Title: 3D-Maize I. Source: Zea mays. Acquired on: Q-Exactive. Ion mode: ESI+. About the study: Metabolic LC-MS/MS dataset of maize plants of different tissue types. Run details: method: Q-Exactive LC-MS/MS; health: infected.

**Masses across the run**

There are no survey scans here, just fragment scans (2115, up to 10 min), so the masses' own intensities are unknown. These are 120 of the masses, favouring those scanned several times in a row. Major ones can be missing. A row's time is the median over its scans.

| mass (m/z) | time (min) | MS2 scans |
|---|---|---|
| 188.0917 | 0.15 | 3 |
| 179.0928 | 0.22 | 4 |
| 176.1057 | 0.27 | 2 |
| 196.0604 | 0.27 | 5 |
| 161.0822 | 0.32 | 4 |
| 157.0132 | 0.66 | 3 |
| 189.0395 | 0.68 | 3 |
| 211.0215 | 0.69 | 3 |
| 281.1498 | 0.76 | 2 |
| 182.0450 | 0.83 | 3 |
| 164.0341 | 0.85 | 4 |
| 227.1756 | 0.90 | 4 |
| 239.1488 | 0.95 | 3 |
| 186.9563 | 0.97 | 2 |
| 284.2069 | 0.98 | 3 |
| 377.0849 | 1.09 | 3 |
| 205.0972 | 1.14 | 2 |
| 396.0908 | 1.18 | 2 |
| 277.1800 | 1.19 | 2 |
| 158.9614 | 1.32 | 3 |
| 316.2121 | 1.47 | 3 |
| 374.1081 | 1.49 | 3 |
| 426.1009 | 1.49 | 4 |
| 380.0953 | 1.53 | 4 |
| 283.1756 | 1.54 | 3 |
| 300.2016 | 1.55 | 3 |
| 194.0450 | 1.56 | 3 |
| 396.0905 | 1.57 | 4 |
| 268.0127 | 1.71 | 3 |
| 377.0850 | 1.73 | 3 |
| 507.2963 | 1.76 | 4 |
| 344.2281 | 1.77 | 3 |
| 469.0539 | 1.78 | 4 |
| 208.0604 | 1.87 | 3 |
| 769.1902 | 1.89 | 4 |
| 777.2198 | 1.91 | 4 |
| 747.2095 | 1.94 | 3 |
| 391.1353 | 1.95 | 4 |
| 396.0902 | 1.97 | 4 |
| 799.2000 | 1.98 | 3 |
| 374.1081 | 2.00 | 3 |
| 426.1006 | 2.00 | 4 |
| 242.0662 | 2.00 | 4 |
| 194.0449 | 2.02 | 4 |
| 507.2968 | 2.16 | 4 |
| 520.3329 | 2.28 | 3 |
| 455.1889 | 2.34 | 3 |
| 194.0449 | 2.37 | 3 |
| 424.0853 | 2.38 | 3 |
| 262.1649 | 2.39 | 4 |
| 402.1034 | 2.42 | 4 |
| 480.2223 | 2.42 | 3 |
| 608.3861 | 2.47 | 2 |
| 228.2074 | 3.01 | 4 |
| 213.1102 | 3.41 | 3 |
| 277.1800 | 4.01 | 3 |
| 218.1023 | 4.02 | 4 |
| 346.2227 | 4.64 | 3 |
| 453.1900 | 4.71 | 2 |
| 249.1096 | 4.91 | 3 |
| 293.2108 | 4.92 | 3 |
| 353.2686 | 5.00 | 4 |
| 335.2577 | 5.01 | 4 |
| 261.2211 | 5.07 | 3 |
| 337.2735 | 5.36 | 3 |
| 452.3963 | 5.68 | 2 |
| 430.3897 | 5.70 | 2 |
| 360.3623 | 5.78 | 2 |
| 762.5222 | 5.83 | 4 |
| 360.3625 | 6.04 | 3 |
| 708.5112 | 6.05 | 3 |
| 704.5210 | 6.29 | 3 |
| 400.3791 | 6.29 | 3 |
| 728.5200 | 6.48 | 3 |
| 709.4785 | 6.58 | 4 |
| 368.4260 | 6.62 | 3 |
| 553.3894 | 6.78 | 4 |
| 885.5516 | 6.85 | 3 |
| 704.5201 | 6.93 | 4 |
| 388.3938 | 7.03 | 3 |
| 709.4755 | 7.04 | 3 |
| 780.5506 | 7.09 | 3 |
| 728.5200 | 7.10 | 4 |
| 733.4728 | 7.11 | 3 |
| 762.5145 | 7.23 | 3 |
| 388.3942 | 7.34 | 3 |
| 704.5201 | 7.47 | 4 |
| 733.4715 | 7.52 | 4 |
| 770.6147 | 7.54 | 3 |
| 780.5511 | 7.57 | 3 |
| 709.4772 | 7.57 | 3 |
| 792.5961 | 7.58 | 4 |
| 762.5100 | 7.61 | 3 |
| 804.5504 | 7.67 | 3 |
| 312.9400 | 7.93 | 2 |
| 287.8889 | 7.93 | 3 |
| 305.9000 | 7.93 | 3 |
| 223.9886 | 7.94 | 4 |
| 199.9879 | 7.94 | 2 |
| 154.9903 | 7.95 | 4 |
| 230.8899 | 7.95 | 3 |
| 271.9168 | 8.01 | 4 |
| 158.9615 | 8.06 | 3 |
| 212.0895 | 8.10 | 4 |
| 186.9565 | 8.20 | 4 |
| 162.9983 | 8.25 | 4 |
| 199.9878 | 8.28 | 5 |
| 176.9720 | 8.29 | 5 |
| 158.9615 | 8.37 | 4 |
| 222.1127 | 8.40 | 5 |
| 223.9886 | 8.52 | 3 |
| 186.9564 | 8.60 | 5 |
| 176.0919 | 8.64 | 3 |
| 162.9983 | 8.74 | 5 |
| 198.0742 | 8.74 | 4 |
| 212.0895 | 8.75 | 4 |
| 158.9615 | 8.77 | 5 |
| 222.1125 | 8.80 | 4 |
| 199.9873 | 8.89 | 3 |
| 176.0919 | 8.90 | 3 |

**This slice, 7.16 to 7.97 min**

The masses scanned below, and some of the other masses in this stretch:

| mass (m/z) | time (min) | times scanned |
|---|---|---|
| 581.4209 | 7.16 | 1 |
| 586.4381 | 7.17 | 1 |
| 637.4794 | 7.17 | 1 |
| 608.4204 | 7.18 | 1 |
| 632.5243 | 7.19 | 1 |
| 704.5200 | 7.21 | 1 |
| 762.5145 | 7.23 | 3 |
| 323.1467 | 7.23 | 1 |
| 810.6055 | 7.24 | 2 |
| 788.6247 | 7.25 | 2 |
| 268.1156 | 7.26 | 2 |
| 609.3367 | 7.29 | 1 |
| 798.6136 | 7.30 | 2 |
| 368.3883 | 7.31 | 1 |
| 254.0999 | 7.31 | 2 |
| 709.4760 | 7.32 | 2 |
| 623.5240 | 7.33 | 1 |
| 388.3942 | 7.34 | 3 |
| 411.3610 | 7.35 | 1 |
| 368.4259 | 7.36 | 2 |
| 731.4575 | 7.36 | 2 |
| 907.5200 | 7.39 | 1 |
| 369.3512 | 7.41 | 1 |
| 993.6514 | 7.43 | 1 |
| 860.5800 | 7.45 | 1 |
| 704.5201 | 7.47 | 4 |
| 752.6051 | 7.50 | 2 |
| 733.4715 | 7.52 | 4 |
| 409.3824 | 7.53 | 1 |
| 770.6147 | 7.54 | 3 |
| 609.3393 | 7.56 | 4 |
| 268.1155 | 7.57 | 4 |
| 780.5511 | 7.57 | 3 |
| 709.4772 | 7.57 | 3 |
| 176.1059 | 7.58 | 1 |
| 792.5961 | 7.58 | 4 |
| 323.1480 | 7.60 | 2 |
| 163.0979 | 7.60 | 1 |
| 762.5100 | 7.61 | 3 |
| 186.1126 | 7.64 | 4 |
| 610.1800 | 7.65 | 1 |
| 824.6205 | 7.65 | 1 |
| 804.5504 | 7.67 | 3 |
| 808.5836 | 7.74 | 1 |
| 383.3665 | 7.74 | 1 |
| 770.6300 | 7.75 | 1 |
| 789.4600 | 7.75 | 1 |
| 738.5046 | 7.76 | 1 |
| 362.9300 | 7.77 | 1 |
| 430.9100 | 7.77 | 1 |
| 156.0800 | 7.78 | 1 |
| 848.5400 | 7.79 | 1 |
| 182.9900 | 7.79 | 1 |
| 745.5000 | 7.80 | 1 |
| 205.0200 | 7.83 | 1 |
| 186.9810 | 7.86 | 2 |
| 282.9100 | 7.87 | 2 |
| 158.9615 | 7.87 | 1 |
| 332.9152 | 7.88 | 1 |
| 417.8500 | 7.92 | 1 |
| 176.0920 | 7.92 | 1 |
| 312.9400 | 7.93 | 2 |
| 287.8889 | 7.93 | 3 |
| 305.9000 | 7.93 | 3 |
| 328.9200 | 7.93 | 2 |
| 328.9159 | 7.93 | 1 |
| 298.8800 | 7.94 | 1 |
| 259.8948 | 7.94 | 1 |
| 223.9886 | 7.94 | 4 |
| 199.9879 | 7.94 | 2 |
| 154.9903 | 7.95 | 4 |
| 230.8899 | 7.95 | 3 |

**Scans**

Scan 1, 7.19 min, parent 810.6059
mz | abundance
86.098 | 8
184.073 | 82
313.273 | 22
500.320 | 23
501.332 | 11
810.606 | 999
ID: Likely the lipid PC 38:4 (C46H84NO8P, [M+H]+). This scan alone may not settle the call. Confidence 0.77.
Assigned peaks: 86.098 C5H12N+; 184.073 C5H15NO4P+; 313.273 C19H37O3+; 810.606 precursor

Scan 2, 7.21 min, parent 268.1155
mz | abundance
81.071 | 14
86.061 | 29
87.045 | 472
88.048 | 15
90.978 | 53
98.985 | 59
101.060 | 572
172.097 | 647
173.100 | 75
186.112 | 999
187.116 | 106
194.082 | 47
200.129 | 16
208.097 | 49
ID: Likely formula C11H19NO5 ([M+Na]+, ion C11H19NNaO5+). This ion alone may not settle the call. Confidence 0.81.
Assigned peaks: 87.045 C4H7O2+; 101.060 C5H9O2+; 172.097 C8H14NO3+ (loss of C3H5NaO2); 186.112 C9H16NO3+ (loss of C2H3NaO2); 194.082 C10H12NO3+; 208.097 C11H14NO3+

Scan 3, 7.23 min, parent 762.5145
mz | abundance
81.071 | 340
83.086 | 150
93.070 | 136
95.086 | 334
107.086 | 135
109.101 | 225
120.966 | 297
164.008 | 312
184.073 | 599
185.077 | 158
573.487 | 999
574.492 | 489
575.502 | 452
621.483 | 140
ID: Fragments with one fitting formula: 109.101 C8H13+, 107.086 C8H11+, 95.086 C7H11+, 93.070 C7H9+, 83.086 C6H11+, 81.071 C6H9+.

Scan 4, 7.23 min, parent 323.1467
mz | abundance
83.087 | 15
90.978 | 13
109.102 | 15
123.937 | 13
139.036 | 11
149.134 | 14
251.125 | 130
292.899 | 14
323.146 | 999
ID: Best ion formula, uncertain: C15H24NaO6+. This scan alone may not settle the call. Confidence 0.77.
Ranked candidates for C15H24O6 [M+Na]+: 2-[2-(2-prop-2-enoyloxypropoxy)propoxy]propyl prop-2-enoate, C=CC(=O)OCC(C)OCC(C)OCC(C)OC(=O)C=C, p=0.17; C=CC(=O)OC(C)COCC(C)OCC(C)OC(=O)C=C, p=0.05; not listed, p=0.78
Assigned peaks: 83.087 C6H11+; 109.102 C8H13+; 149.134 C11H17+; 251.125 C12H20NaO4+ (loss of C3H4O2); 323.146 precursor

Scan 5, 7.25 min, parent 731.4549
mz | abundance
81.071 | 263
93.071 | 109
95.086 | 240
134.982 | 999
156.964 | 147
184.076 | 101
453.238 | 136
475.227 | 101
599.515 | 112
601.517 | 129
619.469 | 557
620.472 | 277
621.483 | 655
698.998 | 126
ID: Fragments with one fitting formula: 95.086 C7H11+, 81.071 C6H9+.

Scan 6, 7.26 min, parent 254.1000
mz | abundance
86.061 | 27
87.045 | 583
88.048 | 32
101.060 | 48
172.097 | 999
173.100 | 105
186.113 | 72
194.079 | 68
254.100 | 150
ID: [M+Na]+ of C10H17NO5; best candidate, uncertain: 2-[acetyl(2-acetyloxyethyl)amino]ethyl acetate, CC(=O)OCCN(CCOC(C)=O)C(C)=O. Confidence 0.65. Class: Carboxylic acids and derivatives.
Ranked candidates for C10H17NO5 [M+Na]+: 2-[acetyl(2-acetyloxyethyl)amino]ethyl acetate, CC(=O)OCCN(CCOC(C)=O)C(C)=O, p=0.65; not listed, p=0.35
Assigned peaks: 87.045 C4H7O2+; 101.060 C5H9O2+; 172.097 C8H14NO3+ (loss of C2H3NaO2); 186.113 C9H16NO3+ (loss of CHNaO2); 194.079 C8H13NNaO3+ (loss of C2H4O2); 254.100 precursor

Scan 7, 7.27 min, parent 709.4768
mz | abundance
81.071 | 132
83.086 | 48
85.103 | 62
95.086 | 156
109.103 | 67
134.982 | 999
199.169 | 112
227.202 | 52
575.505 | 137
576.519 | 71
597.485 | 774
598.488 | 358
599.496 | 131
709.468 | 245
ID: [M+Na]+ of C38H71O8P: CCCCCC=CCC=CCCCCCCCC(=O)OC(COC(=O)CCCCCCCCCCCCCCC)COP(=O)(O)OC, or an isomer much like it. Confidence 0.91.
Ranked candidates for C38H71O8P [M+Na]+: CCCCCC=CCC=CCCCCCCCC(=O)OC(COC(=O)CCCCCCCCCCCCCCC)COP(=O)(O)OC, p=0.07; CCCCCC=CCC=CCCCCCCCCCC(=O)OC(COC(=O)CCCCCCCCCCCCC)COP(=O)(O)OC, p=0.04; CCCCCCC=CCC=CCCCCCCCC(=O)OC(COC(=O)CCCCCCCCCCCCCC)COP(=O)(O)OC, p=0.04; not listed, p=0.85
Assigned peaks: 81.071 C6H9+; 83.086 C6H11+; 95.086 C7H11+; 134.982 CH5NaO4P+; 199.169 C12H23O2+

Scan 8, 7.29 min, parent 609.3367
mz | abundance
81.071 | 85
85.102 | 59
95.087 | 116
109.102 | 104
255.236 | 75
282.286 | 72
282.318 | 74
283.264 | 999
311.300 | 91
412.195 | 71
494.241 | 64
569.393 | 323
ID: Best ion formula, uncertain: C34H50NaO8+. This scan alone may not settle the call. Confidence 0.67.
Assigned peaks: 85.102 C6H13+; 109.102 C8H13+; 283.264 C18H35O2+

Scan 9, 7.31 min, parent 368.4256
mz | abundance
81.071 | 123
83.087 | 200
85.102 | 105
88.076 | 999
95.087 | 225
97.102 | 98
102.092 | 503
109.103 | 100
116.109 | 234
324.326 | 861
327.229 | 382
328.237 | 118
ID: Fragments with one fitting formula: 102.092 C5H12NO+, 88.076 C4H10NO+, 85.102 C6H13+.

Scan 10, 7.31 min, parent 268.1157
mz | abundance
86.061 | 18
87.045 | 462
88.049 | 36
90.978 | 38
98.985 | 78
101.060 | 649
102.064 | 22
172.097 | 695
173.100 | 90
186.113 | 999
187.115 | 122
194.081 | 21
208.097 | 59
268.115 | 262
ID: Likely formula C11H19NO5 ([M+Na]+, ion C11H19NNaO5+). This ion alone may not settle the call. Confidence 0.84.
Assigned peaks: 87.045 C4H7O2+; 101.060 C5H9O2+; 172.097 C8H14NO3+ (loss of C3H5NaO2); 186.113 C9H16NO3+ (loss of C2H3NaO2); 208.097 C11H14NO3+; 268.115 precursor

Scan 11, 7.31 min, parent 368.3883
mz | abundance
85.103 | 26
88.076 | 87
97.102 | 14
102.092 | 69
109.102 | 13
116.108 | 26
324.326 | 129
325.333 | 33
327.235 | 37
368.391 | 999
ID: Likely formula C24H49NO ([M+H]+, ion C24H50NO+). This scan alone may not settle the call. Confidence 0.92.
Ranked candidates for C24H49NO [M+H]+: tetracosanamide, CCCCCCCCCCCCCCCCCCCCCCCC(N)=O, p=0.37; not listed, p=0.63
Assigned peaks: 88.076 C4H10NO+; 102.092 C5H12NO+; 109.102 C8H13+; 116.108 C6H14NO+; 324.326 C21H42NO+ (loss of C3H8); 368.391 precursor

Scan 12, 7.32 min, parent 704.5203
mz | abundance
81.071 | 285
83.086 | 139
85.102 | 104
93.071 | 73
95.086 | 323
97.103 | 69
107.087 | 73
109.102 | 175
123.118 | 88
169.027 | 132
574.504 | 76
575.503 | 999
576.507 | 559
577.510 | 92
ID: Likely formula C38H71O8P ([M+NH4]+, ion C38H75NO8P+). Confidence 0.95. Class: Glycerophospholipids.
Assigned peaks: 81.071 C6H9+; 83.086 C6H11+; 85.102 C6H13+; 95.086 C7H11+; 109.102 C8H13+; 169.027 C4H10O5P+; 575.503 C37H67O4+

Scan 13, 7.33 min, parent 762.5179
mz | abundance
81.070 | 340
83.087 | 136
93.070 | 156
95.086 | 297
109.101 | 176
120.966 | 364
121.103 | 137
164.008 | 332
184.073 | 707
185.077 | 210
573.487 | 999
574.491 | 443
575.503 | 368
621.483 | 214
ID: Fragments with one fitting formula: 109.101 C8H13+, 95.086 C7H11+, 93.070 C7H9+, 81.070 C6H9+.

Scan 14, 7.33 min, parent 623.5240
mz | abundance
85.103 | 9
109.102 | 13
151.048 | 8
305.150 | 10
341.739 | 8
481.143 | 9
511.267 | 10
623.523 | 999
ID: Best ion formula, uncertain: C36H72NaO6+. This scan alone may not settle the call.

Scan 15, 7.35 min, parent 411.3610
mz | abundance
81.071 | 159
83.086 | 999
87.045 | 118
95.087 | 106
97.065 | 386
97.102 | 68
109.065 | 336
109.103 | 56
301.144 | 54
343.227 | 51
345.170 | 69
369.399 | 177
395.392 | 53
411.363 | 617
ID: Likely formula C29H46O ([M+H]+, ion C29H47O+). This scan alone may not settle the call. Confidence 0.74.
Ranked candidates for C29H46O [M+H]+: Stigmasta-4,6-dien-3-one, CCC(CCC(C)C1CCC2C3C=CC4=CC(=O)CCC4(C)C3CCC12C)C(C)C, p=0.36; Stigmasta-3,5-dien-7-one, CCC(CCC(C)C1CCC2C3C(=O)C=C4C=CCCC4(C)C3CCC12C)C(C)C, p=0.06; CCC(CCC(C)C1CCC2C3CC(=O)C4=CC=CCC4(C)C3CCC12C)C(C)C, p=0.03; not listed, p=0.55
Assigned peaks: 83.086 C6H11+; 95.087 C7H11+; 97.065 C6H9O+; 97.102 C7H13+; 109.065 C7H9O+; 411.363 precursor

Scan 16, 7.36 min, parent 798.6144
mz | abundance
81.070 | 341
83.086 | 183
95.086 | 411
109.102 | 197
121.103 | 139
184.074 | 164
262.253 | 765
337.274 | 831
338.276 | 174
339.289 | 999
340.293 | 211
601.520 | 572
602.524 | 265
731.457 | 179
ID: Fragments with one fitting formula: 109.102 C8H13+, 95.086 C7H11+, 83.086 C6H11+, 81.070 C6H9+.

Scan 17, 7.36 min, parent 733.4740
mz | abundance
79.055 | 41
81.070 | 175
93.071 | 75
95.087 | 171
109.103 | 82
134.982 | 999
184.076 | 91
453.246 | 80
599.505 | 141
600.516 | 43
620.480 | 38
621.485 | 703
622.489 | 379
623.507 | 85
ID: Tentatively CCCCCC=CCC=CCCCCCCCC(=O)OCC(COP(=O)(O)OC)OC(=O)CCCCCCCC=CCC=CCCCCC or a related isomer (C40H71O8P, [M+Na]+). This scan alone may not settle the call. Confidence 0.54.
Assigned peaks: 79.055 C6H7+; 81.070 C6H9+; 134.982 CH5NaO4P+

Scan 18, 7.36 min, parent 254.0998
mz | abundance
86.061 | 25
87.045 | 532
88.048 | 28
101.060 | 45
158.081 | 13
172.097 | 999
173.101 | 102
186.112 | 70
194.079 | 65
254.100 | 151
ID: [M+Na]+ of C10H17NO5; best candidate, uncertain: 2-[acetyl(2-acetyloxyethyl)amino]ethyl acetate, CC(=O)OCCN(CCOC(C)=O)C(C)=O. Confidence 0.65. Class: Carboxylic acids and derivatives.
Ranked candidates for C10H17NO5 [M+Na]+: 2-[acetyl(2-acetyloxyethyl)amino]ethyl acetate, CC(=O)OCCN(CCOC(C)=O)C(C)=O, p=0.65; not listed, p=0.35
Assigned peaks: 87.045 C4H7O2+; 101.060 C5H9O2+; 172.097 C8H14NO3+ (loss of C2H3NaO2); 186.112 C9H16NO3+ (loss of CHNaO2); 194.079 C8H13NNaO3+ (loss of C2H4O2); 254.100 precursor

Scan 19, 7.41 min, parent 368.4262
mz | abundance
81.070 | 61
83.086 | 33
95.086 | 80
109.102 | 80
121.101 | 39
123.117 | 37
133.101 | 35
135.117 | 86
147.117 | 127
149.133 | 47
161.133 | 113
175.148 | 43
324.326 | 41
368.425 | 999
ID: Fragments with one fitting formula: 161.133 C12H17+, 149.133 C11H17+, 147.117 C11H15+, 135.117 C10H15+, 133.101 C10H13+, 123.117 C9H15+, 121.101 C9H13+, 109.102 C8H13+, 95.086 C7H11+, 83.086 C6H11+, 81.070 C6H9+. Tentative formulas, best first: C25H54N+, score 0.61.

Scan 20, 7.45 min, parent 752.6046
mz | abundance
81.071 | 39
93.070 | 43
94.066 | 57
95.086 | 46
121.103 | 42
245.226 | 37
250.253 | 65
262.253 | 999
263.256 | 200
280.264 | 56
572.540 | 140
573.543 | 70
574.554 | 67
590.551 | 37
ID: Tentatively the lipid HexCer 38:3;O2 (C44H81NO8, [M+H]+). Confidence 0.51.
Assigned peaks: 93.070 C7H9+; 94.066 C6H8N+; 95.086 C7H11+; 250.253 C17H32N+; 262.253 C18H32N+; 280.264 C18H34NO+; 572.540 C38H70NO2+; 573.543 C42H69+; 574.554 C38H72NO2+

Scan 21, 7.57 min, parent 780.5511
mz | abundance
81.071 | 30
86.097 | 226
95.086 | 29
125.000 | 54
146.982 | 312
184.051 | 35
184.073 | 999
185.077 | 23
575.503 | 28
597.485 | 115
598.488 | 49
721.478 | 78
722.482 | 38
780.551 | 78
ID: Likely the lipid PC 36:5 (C44H78NO8P, [M+H]+). Confidence 0.81.
Assigned peaks: 86.097 C5H12N+; 125.000 C2H6O4P+; 184.073 C5H15NO4P+; 597.485 C32H70O7P+; 780.551 precursor

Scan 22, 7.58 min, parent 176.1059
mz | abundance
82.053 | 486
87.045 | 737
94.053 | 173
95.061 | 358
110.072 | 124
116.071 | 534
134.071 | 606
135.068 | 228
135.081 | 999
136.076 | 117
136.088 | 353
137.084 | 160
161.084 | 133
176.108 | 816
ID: Best ion formula, uncertain: C11H14NO+.

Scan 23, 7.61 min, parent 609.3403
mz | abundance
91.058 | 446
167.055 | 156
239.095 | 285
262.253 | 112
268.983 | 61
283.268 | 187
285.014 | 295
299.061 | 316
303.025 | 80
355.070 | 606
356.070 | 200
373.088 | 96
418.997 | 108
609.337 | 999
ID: Reads as siloxane background ion. Confidence 0.95.

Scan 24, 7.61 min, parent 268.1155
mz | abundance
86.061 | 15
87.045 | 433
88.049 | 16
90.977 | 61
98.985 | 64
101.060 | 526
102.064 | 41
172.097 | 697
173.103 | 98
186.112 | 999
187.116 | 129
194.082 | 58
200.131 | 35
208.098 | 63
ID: Likely formula C11H19NO5 ([M+Na]+, ion C11H19NNaO5+). Confidence 0.82. Class: Carboxylic acids and derivatives. This ion alone may not settle the call.
Assigned peaks: 87.045 C4H7O2+; 101.060 C5H9O2+; 172.097 C8H14NO3+ (loss of C3H5NaO2); 186.112 C9H16NO3+ (loss of C2H3NaO2); 194.082 C10H12NO3+; 208.098 C11H14NO3+

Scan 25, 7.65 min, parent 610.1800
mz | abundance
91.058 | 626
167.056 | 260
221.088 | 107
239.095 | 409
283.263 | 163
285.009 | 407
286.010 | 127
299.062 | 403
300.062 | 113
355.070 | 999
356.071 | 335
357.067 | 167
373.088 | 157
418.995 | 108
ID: Reads as siloxane background ion. Confidence 0.95.

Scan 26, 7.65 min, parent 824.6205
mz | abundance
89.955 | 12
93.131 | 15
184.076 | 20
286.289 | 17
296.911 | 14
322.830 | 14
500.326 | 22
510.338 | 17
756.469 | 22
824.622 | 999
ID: Best ion formula, uncertain: C47H87NO8P+. This scan alone may not settle the call.

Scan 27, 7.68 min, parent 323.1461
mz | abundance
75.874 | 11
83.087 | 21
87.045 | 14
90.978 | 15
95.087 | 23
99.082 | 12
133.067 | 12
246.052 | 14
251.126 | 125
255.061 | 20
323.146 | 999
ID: Best ion formula, uncertain: C15H24NaO6+. Confidence 0.83.
Ranked candidates for C15H24O6 [M+Na]+: 2-[2-(2-prop-2-enoyloxypropoxy)propoxy]propyl prop-2-enoate, C=CC(=O)OCC(C)OCC(C)OCC(C)OC(=O)C=C, p=0.19; C=CC(=O)OC(C)COCC(C)OCC(C)OC(=O)C=C, p=0.05; not listed, p=0.76
Assigned peaks: 83.087 C6H11+; 87.045 C4H7O2+; 95.087 C7H11+; 251.126 C12H20NaO4+ (loss of C3H4O2); 323.146 precursor

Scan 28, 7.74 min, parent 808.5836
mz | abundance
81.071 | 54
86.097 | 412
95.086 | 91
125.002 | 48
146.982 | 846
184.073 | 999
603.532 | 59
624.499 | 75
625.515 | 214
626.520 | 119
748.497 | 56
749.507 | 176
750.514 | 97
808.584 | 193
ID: Best ion formula, uncertain: C44H84NNaO8P+. Confidence 0.77.
Assigned peaks: 81.071 C6H9+; 86.097 C5H12N+; 95.086 C7H11+; 146.982 C2H5NaO4P+; 603.532 C37H72NaO4+; 749.507 C41H75NaO8P+ (loss of C3H9N); 808.584 precursor

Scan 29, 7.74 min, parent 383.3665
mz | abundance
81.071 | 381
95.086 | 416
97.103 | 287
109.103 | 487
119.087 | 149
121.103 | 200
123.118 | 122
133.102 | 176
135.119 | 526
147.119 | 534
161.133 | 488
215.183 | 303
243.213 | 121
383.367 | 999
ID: Fragments with one fitting formula: 161.133 C12H17+, 133.102 C10H13+, 123.118 C9H15+, 119.087 C9H11+, 95.086 C7H11+, 81.071 C6H9+.

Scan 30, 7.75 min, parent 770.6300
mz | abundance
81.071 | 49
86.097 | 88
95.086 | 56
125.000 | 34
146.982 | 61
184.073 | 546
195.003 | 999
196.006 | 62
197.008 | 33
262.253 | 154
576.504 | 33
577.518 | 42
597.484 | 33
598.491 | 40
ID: Fragments with one fitting formula: 95.086 C7H11+, 86.097 C5H12N+.

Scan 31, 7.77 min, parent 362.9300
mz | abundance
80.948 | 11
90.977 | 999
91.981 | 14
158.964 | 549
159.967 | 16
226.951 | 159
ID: Reads as salt cluster ion. Confidence 0.97.

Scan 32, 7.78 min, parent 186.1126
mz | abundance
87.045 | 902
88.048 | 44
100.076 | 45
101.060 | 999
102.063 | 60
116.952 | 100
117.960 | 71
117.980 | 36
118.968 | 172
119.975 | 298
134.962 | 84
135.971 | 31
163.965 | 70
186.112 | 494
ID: Ion formula C9H16NO3+; adduct and structure open. This scan alone may not settle the call. Confidence 0.97.
Assigned peaks: 87.045 C4H7O2+ (loss of C5H9NO); 100.076 C5H10NO+ (loss of C4H6O2); 101.060 C5H9O2+ (loss of C4H7NO); 186.112 precursor

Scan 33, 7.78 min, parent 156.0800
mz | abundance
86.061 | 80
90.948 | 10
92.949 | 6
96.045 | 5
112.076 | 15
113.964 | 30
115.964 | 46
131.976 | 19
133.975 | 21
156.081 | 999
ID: Not annotated.

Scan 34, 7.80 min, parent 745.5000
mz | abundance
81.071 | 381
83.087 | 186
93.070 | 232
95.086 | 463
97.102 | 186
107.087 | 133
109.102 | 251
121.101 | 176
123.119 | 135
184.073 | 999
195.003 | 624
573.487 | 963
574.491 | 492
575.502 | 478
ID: Fragments with one fitting formula: 121.101 C9H13+, 109.102 C8H13+, 97.102 C7H13+, 95.086 C7H11+, 93.070 C7H9+, 81.071 C6H9+.

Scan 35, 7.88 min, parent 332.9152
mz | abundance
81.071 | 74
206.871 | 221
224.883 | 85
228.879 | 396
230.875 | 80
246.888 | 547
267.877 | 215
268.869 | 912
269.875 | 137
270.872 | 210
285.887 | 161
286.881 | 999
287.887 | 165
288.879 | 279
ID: Reads as inorganic or metal-containing ion. Confidence 0.80.

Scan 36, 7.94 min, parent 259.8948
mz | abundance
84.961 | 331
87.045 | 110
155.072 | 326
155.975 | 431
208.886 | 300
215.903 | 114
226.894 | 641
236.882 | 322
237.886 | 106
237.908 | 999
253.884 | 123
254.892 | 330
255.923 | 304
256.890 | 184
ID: Reads as inorganic or metal-containing ion. Confidence 0.80.

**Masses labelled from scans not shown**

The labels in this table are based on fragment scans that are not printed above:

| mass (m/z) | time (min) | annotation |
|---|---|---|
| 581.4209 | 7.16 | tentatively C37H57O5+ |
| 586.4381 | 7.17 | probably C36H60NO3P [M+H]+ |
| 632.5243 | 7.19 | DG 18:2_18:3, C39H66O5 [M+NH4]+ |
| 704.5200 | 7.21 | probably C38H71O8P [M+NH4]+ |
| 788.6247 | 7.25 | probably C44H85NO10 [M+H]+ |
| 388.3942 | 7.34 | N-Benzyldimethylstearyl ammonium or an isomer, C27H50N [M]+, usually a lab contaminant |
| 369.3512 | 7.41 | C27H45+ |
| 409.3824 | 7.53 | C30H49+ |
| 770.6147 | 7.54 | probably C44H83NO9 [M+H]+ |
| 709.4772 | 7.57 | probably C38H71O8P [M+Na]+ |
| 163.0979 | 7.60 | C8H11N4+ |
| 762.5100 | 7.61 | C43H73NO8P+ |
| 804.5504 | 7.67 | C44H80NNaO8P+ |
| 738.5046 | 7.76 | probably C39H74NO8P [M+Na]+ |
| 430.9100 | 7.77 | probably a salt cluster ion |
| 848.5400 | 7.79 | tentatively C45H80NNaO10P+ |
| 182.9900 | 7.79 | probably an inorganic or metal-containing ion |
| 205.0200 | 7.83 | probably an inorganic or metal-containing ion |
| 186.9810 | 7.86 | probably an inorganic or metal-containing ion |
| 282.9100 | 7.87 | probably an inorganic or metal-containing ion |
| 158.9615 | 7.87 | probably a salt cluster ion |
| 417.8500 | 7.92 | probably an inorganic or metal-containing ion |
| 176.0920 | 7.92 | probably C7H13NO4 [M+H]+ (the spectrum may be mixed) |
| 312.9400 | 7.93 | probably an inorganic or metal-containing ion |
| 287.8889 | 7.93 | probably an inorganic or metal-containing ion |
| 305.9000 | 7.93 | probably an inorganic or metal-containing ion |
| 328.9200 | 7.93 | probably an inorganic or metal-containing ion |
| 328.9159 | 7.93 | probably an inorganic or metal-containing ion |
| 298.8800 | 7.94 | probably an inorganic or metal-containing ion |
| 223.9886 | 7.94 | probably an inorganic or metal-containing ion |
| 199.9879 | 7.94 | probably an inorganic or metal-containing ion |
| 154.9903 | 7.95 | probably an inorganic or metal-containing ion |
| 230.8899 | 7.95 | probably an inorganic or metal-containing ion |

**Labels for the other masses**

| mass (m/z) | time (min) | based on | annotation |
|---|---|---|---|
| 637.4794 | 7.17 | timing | probably [M+Na]+ of the molecule that gives 632.5243 (DG 18:2_18:3) |
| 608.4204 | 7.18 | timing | probably [M+Na]+ of the molecule that gives 586.4381 (C36H60NO3P) |
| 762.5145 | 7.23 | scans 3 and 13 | unknown |
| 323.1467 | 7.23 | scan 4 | tentatively C15H24NaO6+ |
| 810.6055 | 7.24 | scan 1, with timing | likely PC 38:4, C46H84NO8P [M+H]+, though it may just be [M+Na]+ of the molecule that gives 788.6247 (C44H85NO10) |
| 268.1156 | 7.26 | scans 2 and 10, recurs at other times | probably C11H19NO5 [M+Na]+ (perhaps background, or a peak's tail) |
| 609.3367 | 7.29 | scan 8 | tentatively C34H50NaO8+ |
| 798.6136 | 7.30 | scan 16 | unknown |
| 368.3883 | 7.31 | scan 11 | probably C24H49NO [M+H]+ |
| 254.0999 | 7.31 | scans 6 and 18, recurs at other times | tentatively 2-[acetyl(2-acetyloxyethyl)amino]ethyl acetate, C10H17NO5 [M+Na]+, usually a lab contaminant (perhaps background, or a peak's tail) |
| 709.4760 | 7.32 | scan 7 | CCCCCC=CCC=CCCCCCCCC(=O)OC(COC(=O)CCCCCCCCCCCCCCC)COP(=O)(O)OC or an isomer, C38H71O8P [M+Na]+ |
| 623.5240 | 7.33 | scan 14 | tentatively C36H72NaO6+ |
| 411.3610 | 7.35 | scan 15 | probably C29H46O [M+H]+ |
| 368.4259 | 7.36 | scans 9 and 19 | unknown |
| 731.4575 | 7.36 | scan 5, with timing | probably [M+2Na-H]+ of the molecule that gives 709.4760 (C38H71O8P) |
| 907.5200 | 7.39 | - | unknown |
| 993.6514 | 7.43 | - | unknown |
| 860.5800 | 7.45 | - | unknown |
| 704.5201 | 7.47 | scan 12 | probably C38H71O8P [M+NH4]+ |
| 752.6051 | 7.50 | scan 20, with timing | tentatively HexCer 38:3;O2, C44H81NO8 [M+H]+, though it may just be [M+H-H2O]+ of the molecule that gives 770.6147 (C44H83NO9) |
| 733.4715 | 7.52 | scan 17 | tentatively CCCCCC=CCC=CCCCCCCCC(=O)OCC(COP(=O)(O)OC)OC(=O)CCCCCCCC=CCC=CCCCCC or an isomer, C40H71O8P [M+Na]+ |
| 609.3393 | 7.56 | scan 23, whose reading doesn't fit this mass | unknown |
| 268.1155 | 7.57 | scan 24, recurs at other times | probably C11H19NO5 [M+Na]+ (perhaps background, or a peak's tail) |
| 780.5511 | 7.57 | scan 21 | likely PC 36:5, C44H78NO8P [M+H]+ |
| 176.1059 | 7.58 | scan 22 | tentatively C11H14NO+ |
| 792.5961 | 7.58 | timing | probably [M+Na]+ of the molecule that gives 770.6147 (C44H83NO9) |
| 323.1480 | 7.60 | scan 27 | tentatively C15H24NaO6+ |
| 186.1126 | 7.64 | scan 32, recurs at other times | probably C9H16NO3+ (perhaps background, or a peak's tail) |
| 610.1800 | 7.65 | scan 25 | probably a siloxane background ion |
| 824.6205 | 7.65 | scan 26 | tentatively C47H87NO8P+ |
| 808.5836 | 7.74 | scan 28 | tentatively C44H84NNaO8P+ |
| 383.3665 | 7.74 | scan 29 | unknown |
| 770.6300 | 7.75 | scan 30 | unknown |
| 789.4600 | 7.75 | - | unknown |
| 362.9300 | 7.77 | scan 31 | probably a salt cluster ion |
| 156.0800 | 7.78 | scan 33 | unknown |
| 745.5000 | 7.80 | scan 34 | unknown |
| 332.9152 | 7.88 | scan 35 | probably an inorganic or metal-containing ion |
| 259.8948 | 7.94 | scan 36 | probably an inorganic or metal-containing ion |

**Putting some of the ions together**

- At 7.17 min, 2 masses probably come from one molecule, C36H60NO3P: 586.4381 [M+H]+ and 608.4204 [M+Na]+.
- At 7.19 min, 2 masses probably come from one molecule, DG 18:2_18:3 (C39H66O5): 632.5243 [M+NH4]+ and 637.4794 [M+Na]+.
- At 7.32 min, 2 masses probably come from one molecule, CCCCCC=CCC=CCCCCCCCC(=O)OC(COC(=O)CCCCCCCCCCCCCCC)COP(=O)(O)OC or an isomer (C38H71O8P): 709.4760 [M+Na]+ and 731.4575 [M+2Na-H]+.
- At 7.54 min, 2 masses probably come from one molecule, C44H83NO9: 770.6147 [M+H]+ and 792.5961 [M+Na]+.